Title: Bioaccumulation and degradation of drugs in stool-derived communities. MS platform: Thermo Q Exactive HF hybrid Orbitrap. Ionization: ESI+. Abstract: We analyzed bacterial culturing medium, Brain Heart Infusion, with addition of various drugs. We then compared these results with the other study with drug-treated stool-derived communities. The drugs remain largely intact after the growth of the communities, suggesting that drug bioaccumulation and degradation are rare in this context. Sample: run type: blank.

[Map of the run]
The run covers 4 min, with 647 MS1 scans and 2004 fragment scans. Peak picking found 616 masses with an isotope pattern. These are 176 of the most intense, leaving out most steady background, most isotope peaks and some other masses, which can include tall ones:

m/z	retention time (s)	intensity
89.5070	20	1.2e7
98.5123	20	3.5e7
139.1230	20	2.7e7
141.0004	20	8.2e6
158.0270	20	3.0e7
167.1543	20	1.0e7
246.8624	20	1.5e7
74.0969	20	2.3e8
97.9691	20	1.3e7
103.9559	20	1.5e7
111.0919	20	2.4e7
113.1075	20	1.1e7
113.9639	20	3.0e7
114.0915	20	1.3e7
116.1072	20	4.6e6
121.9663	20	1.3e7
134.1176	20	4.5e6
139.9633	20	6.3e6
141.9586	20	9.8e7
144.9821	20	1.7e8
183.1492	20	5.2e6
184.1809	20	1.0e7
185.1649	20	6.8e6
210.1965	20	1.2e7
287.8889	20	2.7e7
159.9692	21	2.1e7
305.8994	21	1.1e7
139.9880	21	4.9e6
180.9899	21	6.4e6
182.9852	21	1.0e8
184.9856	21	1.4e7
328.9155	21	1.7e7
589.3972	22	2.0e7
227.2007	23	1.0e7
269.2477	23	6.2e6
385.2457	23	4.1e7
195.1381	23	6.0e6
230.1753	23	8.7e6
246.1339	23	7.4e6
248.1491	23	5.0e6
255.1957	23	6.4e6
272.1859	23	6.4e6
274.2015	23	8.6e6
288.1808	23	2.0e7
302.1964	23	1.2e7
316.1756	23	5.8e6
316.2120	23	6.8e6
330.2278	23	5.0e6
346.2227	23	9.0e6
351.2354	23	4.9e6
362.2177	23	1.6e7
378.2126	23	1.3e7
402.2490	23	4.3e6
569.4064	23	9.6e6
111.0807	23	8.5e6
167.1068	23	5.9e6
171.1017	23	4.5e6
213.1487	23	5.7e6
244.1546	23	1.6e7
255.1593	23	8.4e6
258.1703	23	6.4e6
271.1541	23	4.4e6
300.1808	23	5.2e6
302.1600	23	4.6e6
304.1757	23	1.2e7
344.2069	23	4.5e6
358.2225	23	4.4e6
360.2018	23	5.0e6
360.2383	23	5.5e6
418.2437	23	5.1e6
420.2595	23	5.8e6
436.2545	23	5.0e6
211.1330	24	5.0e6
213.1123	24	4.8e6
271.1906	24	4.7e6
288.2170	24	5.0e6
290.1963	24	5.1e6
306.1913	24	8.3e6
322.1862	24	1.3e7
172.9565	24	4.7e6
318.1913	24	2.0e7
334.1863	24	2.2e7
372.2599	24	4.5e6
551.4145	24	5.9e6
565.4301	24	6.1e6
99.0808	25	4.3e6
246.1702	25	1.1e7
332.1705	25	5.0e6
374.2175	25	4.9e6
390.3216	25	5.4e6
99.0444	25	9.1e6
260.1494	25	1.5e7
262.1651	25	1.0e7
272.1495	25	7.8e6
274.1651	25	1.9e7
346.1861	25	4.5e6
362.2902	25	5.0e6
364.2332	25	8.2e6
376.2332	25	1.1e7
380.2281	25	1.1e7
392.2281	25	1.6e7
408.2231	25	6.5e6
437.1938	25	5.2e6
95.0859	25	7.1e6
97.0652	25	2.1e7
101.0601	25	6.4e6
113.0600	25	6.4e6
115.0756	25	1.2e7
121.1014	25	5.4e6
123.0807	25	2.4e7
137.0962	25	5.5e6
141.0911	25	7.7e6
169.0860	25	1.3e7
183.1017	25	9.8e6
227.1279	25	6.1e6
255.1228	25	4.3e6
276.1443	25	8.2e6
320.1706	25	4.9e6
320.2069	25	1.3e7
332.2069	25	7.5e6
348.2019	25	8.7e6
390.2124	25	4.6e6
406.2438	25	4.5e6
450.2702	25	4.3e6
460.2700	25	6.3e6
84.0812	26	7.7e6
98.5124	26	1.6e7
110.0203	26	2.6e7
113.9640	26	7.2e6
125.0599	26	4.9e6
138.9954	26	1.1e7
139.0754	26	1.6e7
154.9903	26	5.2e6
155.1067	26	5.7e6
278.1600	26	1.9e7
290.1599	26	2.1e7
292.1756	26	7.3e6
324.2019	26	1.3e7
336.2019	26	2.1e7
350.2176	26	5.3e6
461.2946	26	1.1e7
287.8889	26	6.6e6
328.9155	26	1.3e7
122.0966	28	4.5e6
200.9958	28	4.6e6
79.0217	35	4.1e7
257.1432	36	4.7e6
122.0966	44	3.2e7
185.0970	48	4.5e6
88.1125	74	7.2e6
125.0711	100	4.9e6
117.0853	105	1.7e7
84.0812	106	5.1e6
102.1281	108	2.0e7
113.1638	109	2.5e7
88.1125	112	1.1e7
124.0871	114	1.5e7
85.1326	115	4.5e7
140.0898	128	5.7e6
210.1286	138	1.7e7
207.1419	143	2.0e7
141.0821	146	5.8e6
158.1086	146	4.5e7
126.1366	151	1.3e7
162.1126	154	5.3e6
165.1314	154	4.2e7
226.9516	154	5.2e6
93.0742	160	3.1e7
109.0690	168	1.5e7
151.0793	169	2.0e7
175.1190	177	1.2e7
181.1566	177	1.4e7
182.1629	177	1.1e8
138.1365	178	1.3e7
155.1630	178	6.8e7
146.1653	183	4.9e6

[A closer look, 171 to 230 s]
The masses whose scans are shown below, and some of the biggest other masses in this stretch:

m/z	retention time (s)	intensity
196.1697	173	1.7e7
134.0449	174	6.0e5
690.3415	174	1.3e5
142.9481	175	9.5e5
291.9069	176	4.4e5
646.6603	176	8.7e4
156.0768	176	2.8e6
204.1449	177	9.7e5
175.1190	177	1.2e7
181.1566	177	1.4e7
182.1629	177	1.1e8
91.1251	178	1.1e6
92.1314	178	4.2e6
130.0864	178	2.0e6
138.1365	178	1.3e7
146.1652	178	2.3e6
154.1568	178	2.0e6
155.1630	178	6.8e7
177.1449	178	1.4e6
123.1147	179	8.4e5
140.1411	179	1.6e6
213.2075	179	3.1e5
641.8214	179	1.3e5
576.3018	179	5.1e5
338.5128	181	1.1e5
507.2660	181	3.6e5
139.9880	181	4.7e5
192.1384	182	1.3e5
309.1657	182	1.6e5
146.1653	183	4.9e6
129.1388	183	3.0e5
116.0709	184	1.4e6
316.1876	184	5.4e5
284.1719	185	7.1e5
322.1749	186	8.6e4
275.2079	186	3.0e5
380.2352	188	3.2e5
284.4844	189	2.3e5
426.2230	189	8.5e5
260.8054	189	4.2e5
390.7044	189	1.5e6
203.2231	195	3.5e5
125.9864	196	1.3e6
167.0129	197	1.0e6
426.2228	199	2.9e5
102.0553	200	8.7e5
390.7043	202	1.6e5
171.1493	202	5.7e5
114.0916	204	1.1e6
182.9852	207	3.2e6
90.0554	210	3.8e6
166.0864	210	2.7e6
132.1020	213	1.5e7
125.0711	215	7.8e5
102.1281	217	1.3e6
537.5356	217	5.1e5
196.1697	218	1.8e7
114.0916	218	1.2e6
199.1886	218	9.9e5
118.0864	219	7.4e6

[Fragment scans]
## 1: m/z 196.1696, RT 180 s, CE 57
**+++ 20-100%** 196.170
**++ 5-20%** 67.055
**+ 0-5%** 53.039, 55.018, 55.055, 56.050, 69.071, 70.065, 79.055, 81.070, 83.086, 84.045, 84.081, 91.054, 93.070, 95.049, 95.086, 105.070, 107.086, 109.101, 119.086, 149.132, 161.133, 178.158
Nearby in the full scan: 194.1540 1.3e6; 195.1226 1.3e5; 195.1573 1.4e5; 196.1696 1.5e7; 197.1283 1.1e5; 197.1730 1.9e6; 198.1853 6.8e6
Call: C12H22NO+; most likely C12H21NO as [M+H]+. No structure assigned.
Ranked candidates for C12H21NO [M+H]+:
  16% 5-[(E)-oct-1-enyl]pyrrolidin-2-one, CCCCCCC=CC1CCC(=O)N1
  84% other
Annotated peaks:
  m/z 53.039 C4H5+
  m/z 55.018 C3H3O+
  m/z 55.055 C4H7+
  m/z 56.050 C3H6N+
  m/z 67.055 C5H7+
  m/z 69.071 C5H9+
  m/z 70.065 C4H8N+
  m/z 79.055 C6H7+
  m/z 81.070 C6H9+
  m/z 83.086 C6H11+
  m/z 84.045 C4H6NO+
  m/z 84.081 C5H10N+
  m/z 91.054 C7H7+
  m/z 93.070 C7H9+
  m/z 95.049 C6H7O+
  m/z 95.086 C7H11+
  m/z 105.070 C8H9+
  m/z 107.086 C8H11+
  m/z 109.101 C8H13+
  m/z 119.086 C9H11+
  m/z 149.132 C11H17+
  m/z 161.133 C12H17+
  m/z 196.170 C12H22NO+ precursor

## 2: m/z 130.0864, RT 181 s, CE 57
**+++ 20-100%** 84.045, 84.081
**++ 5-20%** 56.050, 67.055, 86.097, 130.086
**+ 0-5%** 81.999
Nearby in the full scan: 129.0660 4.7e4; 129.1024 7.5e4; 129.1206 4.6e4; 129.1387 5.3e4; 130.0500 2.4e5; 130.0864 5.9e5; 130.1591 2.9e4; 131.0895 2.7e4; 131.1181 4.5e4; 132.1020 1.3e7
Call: Ion formula C6H12NO2+; adduct and structure open. Class: Carboxylic acids and derivatives.
Annotated peaks:
  m/z 56.050 C3H6N+
  m/z 67.055 C5H7+
  m/z 84.045 C4H6NO+
  m/z 84.081 C5H10N+
  m/z 86.097 C5H12N+
  m/z 130.086 C6H12NO2+ precursor

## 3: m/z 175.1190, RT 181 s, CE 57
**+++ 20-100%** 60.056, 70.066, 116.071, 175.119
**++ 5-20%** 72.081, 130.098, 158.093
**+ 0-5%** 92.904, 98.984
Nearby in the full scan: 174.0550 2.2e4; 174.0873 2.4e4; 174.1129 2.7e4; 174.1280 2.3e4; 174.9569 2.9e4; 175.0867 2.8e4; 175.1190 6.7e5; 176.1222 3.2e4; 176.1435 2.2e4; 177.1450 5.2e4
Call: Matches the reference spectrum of Arginine. Formula C6H14N4O2, ion [M+H]+, structure C(CNC(=N)N)CC(N)C(=O)O. (Organic acids and derivatives > Carboxylic acids and derivatives).
Annotated peaks:
  m/z 70.066 C4H8N+
  m/z 72.081 C4H10N+
  m/z 116.071 C5H10NO2+ from *CCCC(N)C(=O)O
  m/z 130.098 C5H12N3O+
  m/z 158.093 C6H12N3O2+
  m/z 175.119 C6H15N4O2+ precursor

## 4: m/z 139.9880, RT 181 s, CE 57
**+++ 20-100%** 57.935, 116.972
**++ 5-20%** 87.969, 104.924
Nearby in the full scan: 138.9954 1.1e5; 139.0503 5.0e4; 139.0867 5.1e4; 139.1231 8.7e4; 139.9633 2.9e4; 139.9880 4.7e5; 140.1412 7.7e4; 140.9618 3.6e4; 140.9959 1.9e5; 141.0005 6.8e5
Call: Reads as inorganic or metal-containing ion.

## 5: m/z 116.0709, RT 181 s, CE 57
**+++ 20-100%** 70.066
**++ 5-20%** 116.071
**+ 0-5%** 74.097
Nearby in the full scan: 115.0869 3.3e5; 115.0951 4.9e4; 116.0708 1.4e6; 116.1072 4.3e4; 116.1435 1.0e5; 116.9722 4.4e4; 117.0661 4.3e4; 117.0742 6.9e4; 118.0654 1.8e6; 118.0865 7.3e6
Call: Ion formula C5H10NO2+; adduct and structure open. Class: Carboxylic acids and derivatives. Possibly formed in the source.
Annotated peaks:
  m/z 70.066 C4H8N+
  m/z 116.071 C5H10NO2+ precursor

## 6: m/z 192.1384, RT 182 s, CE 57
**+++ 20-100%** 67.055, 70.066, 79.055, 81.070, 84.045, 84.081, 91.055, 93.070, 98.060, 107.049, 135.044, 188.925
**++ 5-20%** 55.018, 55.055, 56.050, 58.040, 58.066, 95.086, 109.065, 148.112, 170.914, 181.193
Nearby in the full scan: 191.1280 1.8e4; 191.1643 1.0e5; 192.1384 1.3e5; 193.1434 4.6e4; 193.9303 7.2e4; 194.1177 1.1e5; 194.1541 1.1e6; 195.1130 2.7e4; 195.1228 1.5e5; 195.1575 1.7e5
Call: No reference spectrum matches. No formula scored well. Low-mass fragments fit 148.112 C10H14N+, 109.065 C7H9O+, 107.049 C7H7O+, 98.060 C5H8NO+, 95.086 C7H11+, 93.070 C7H9+, 91.055 C7H7+, 84.081 C5H10N+, 84.045 C4H6NO+, 81.070 C6H9+, 79.055 C6H7+, 70.066 C4H8N+, 67.055 C5H7+, 58.066 C3H8N+, 56.050 C3H6N+, 55.055 C4H7+, 55.018 C3H3O+. Often a marker: 91.055 (benzyl or tropylium), 84.081 (lysine or pipecolate immonium), 84.045 (glutamate or glutamine fragment); isomers are possible.

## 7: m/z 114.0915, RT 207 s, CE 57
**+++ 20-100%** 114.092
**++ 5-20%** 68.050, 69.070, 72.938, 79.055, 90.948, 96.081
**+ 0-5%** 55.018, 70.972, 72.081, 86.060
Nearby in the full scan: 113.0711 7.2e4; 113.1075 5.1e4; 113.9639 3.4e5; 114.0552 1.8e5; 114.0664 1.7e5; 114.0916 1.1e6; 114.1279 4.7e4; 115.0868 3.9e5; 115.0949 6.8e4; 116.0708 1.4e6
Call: [M+H]+ of C6H11NO; best candidate, uncertain: Caprolactam, OC1=NCCCCC1.
Ranked candidates:
  66% Caprolactam, OC1=NCCCCC1 as [M+H]+
  4% Aminocaproic acid, NCCCCCC(=O)O as [M+H-H2O]+
  30% other
Annotated peaks:
  m/z 55.018 C3H3O+
  m/z 68.050 C4H6N+
  m/z 69.070 C5H9+
  m/z 72.081 C4H10N+
  m/z 79.055 C6H7+
  m/z 86.060 C4H8NO+
  m/z 96.081 C6H10N+
  m/z 114.092 C6H12NO+ precursor

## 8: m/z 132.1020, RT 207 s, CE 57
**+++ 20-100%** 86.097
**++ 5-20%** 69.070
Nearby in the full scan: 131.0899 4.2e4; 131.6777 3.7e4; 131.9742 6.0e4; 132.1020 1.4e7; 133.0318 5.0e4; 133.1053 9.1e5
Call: C6H14NO2+; most likely C6H13NO2 as [M+H]+. No structure assigned. Class: Carboxylic acids and derivatives.
Annotated peaks:
  m/z 69.070 C5H9+
  m/z 86.097 C5H12N+

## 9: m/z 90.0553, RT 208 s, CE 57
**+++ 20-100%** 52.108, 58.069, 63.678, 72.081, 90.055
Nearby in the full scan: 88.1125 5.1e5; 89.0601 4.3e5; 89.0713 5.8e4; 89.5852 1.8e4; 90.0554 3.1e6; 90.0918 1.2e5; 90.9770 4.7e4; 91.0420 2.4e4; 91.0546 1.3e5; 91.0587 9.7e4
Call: Ion formula C3H8NO2+; adduct and structure open. This scan alone may not settle the call. Some main peaks are unassigned, so the spectrum may be mixed.

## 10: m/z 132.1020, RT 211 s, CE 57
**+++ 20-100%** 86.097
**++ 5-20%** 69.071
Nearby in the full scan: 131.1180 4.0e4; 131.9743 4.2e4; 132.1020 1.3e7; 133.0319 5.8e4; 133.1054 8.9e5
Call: [M+H]+ of C6H13NO2; a weak lead is Isoleucine, CCC(C)C(N)C(=O)O or something close to it. Class: Carboxylic acids and derivatives.
Annotated peaks:
  m/z 69.071 C5H9+
  m/z 86.097 C5H12N+

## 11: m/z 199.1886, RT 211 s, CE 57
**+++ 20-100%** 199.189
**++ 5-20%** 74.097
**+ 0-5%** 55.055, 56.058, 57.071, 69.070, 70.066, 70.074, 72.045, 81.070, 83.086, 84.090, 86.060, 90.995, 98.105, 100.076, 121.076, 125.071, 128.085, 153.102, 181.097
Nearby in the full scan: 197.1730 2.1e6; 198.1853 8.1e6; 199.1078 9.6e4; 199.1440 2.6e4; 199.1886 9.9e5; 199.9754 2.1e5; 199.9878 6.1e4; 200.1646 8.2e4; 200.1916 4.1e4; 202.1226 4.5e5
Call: [M+H]+ of C12H23NO, probably Azacyclotridecan-2-one, O=C1CCCCCCCCCCCN1. What was isolated is the M+1 isotope of that ion.

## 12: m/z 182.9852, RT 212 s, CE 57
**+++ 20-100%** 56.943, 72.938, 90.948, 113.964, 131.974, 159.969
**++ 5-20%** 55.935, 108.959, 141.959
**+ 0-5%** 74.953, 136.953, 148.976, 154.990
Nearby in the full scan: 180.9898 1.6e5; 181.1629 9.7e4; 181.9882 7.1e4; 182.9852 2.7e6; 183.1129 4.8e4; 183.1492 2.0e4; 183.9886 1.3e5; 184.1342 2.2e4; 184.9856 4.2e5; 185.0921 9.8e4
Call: Reads as inorganic or metal-containing ion.

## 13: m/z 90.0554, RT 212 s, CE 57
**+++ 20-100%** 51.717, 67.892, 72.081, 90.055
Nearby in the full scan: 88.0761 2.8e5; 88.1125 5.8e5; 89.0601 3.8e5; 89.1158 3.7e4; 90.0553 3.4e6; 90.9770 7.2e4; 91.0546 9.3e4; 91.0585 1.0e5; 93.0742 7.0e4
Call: Ion formula C3H8NO2+; adduct and structure open. This scan alone may not settle the call. Some main peaks are unassigned, so the spectrum may be mixed.

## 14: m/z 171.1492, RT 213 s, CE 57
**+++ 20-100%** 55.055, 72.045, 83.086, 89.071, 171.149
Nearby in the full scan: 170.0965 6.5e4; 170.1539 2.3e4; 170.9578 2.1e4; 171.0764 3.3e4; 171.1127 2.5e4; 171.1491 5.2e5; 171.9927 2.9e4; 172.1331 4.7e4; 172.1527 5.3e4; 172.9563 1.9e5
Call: C9H19N2O+; most likely C9H18N2O as [M+H]+. No structure assigned.
Ranked candidates for C9H18N2O [M+H]+:
  28% 3-Cyclohexyl-1,1-dimethylurea, CN(C)C(=O)NC1CCCCC1
  72% other
Annotated peaks:
  m/z 55.055 C4H7+
  m/z 72.045 C3H6NO+
  m/z 83.086 C6H11+
  m/z 89.071 C3H9N2O+
  m/z 171.149 C9H19N2O+ precursor

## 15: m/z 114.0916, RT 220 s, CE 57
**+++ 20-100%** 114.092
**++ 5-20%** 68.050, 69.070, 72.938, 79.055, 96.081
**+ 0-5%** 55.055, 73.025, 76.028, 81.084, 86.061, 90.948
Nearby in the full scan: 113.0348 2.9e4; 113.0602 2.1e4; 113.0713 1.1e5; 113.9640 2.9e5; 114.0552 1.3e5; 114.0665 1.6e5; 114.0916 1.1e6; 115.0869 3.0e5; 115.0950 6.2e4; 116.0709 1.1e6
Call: Ion formula C6H12NO+; adduct and structure open.
Annotated peaks:
  m/z 55.055 C4H7+
  m/z 68.050 C4H6N+
  m/z 69.070 C5H9+
  m/z 79.055 C6H7+
  m/z 86.061 C4H8NO+
  m/z 96.081 C6H10N+
  m/z 114.092 C6H12NO+ precursor

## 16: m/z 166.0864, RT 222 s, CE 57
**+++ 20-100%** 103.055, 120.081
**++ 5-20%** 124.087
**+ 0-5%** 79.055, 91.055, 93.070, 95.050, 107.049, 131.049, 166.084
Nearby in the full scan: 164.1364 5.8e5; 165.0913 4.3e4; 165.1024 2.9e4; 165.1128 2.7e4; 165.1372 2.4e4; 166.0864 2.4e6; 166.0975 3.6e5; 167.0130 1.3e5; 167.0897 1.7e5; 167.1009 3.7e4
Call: Level 2: Phenylalanine | C9H11NO2 | [M+H]+ | NC(Cc1ccccc1)C(=O)O. Class: Organic acids and derivatives / Carboxylic acids and derivatives.
Annotated peaks:
  m/z 79.055 C6H7+
  m/z 91.055 C7H7+
  m/z 93.070 C7H9+
  m/z 95.050 C6H7O+
  m/z 103.055 C8H7+
  m/z 107.049 C7H7O+
  m/z 120.081 C8H10N+

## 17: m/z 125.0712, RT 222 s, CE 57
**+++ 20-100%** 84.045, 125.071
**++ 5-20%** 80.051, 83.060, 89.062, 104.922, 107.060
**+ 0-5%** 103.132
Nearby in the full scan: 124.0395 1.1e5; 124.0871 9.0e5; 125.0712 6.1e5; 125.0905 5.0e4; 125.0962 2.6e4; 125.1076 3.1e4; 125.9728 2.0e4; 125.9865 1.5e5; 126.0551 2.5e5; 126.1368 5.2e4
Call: Ion formula C6H9N2O+; adduct and structure open.
Annotated peaks:
  m/z 80.051 C5H6N+
  m/z 83.060 C4H7N2+
  m/z 84.045 C4H6NO+
  m/z 107.060 C6H7N2+
  m/z 125.071 C6H9N2O+ precursor

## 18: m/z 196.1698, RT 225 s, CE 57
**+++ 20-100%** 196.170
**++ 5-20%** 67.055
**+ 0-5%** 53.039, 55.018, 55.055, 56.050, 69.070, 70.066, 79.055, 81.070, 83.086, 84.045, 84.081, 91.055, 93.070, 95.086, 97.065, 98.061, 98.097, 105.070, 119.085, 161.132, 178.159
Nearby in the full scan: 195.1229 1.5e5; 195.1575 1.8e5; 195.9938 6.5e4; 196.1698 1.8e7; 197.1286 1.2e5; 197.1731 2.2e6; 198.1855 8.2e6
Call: C12H22NO+; most likely C12H21NO as [M+H]+. No structure assigned.
Ranked candidates for C12H21NO [M+H]+:
  16% 5-[(E)-oct-1-enyl]pyrrolidin-2-one, CCCCCCC=CC1CCC(=O)N1
  84% other
Annotated peaks:
  m/z 53.039 C4H5+
  m/z 55.018 C3H3O+
  m/z 55.055 C4H7+
  m/z 56.050 C3H6N+
  m/z 67.055 C5H7+
  m/z 69.070 C5H9+
  m/z 70.066 C4H8N+
  m/z 79.055 C6H7+
  m/z 81.070 C6H9+
  m/z 83.086 C6H11+
  m/z 84.045 C4H6NO+
  m/z 84.081 C5H10N+
  m/z 91.055 C7H7+
  m/z 93.070 C7H9+
  m/z 95.086 C7H11+
  m/z 97.065 C6H9O+
  m/z 98.061 C5H8NO+
  m/z 98.097 C6H12N+
  m/z 105.070 C8H9+
  m/z 119.085 C9H11+
  m/z 178.159 C12H20N+
  m/z 196.170 C12H22NO+ precursor

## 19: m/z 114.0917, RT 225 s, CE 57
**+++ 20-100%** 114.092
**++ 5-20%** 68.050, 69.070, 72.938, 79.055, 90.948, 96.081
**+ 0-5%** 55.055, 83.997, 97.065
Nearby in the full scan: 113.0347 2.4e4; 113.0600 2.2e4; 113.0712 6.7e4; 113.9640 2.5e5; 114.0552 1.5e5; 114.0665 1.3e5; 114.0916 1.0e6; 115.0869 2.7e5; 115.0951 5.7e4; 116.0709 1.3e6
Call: Ion formula C6H12NO+; adduct and structure open.
Annotated peaks:
  m/z 55.055 C4H7+
  m/z 68.050 C4H6N+
  m/z 69.070 C5H9+
  m/z 79.055 C6H7+
  m/z 96.081 C6H10N+
  m/z 97.065 C6H9O+
  m/z 114.092 C6H12NO+ precursor

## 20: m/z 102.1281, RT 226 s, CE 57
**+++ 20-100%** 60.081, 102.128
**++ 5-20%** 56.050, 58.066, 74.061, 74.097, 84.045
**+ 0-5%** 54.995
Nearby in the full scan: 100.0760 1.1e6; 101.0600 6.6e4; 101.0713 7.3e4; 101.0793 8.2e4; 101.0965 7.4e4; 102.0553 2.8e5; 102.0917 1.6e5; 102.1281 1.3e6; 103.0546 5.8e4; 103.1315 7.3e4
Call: Ion formula C6H16N+; adduct and structure open. Class: Organonitrogen compounds.
Annotated peaks:
  m/z 58.066 C3H8N+
  m/z 60.081 C3H10N+
  m/z 74.097 C4H12N+
  m/z 102.128 C6H16N+ precursor

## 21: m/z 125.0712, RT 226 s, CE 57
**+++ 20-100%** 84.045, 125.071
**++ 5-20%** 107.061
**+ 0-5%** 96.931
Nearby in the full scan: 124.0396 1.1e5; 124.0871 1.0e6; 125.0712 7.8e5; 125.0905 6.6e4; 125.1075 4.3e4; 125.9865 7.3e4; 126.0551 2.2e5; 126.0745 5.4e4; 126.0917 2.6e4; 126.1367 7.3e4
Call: Ion formula C6H9N2O+; adduct and structure open.
Annotated peaks:
  m/z 84.045 C4H6NO+
  m/z 107.061 C6H7N2+
  m/z 125.071 C6H9N2O+ precursor

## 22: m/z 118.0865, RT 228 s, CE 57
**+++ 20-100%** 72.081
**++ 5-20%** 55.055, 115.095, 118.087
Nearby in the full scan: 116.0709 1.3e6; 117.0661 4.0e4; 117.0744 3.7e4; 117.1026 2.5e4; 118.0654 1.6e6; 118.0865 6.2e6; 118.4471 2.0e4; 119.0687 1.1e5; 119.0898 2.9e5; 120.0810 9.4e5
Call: Ion formula C5H12NO2+; adduct and structure open. Class: Carboxylic acids and derivatives.
Annotated peaks:
  m/z 55.055 C4H7+
  m/z 72.081 C4H10N+
  m/z 118.087 C5H12NO2+ precursor

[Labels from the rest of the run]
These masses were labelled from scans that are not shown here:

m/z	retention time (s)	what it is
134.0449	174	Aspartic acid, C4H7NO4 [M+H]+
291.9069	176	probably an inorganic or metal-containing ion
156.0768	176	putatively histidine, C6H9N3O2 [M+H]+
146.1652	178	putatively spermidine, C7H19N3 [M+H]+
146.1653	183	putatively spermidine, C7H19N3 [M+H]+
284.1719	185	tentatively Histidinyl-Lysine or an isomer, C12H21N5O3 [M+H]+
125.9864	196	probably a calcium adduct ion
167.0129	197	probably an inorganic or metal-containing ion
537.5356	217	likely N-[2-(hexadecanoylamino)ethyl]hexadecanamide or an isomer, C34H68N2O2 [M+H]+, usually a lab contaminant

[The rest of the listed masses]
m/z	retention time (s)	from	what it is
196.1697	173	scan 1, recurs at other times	probably C12H21NO [M+H]+ (perhaps background, or a peak's tail)
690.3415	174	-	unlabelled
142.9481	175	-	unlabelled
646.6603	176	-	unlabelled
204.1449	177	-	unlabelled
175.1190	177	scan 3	putatively Arginine, C6H14N4O2 [M+H]+
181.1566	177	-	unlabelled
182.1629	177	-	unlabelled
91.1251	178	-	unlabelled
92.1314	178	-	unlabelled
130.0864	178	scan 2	C6H12NO2+
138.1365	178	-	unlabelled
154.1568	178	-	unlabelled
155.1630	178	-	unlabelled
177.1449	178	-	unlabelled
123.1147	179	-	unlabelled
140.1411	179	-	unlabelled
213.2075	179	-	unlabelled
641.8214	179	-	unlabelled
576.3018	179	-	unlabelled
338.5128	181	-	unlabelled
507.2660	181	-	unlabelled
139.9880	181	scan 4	probably an inorganic or metal-containing ion
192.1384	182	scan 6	unlabelled
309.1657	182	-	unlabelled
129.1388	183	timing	probably [M+H-NH3]+ of the molecule that gives 146.1653 (putatively spermidine)
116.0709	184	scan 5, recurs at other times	C5H10NO2+ (perhaps background, or a peak's tail)
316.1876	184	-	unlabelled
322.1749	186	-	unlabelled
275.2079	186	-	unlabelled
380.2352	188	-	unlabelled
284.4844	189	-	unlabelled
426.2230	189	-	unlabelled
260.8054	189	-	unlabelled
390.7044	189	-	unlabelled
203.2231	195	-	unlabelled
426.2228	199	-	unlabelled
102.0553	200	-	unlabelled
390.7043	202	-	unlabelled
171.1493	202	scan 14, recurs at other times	probably C9H18N2O [M+H]+ (perhaps background, or a peak's tail)
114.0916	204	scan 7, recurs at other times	tentatively Caprolactam, C6H11NO [M+H]+, usually a lab contaminant (perhaps background, or a peak's tail)
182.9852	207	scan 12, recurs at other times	probably an inorganic or metal-containing ion (perhaps background, or a peak's tail)
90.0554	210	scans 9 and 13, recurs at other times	probably C3H8NO2+ (the spectrum may be mixed) (perhaps background, or a peak's tail)
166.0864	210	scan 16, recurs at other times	putatively Phenylalanine, C9H11NO2 [M+H]+ (perhaps background, or a peak's tail)
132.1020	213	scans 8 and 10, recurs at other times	tentatively Isoleucine or an isomer, C6H13NO2 [M+H]+ (perhaps background, or a peak's tail)
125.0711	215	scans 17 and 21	C6H9N2O+
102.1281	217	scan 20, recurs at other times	C6H16N+ (perhaps background, or a peak's tail)
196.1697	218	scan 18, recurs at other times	probably C12H21NO [M+H]+ (perhaps background, or a peak's tail)
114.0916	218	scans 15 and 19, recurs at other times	C6H12NO+ (perhaps background, or a peak's tail)
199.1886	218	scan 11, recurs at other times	perhaps an isotope peak of C12H24NO+ (perhaps background, or a peak's tail)
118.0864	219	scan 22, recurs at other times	C5H12NO2+ (perhaps background, or a peak's tail)

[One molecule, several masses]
- At 183 s, 2 masses probably come from one molecule, putatively spermidine (C7H19N3): 146.1653 [M+H]+ and 129.1388 [M+H-NH3]+.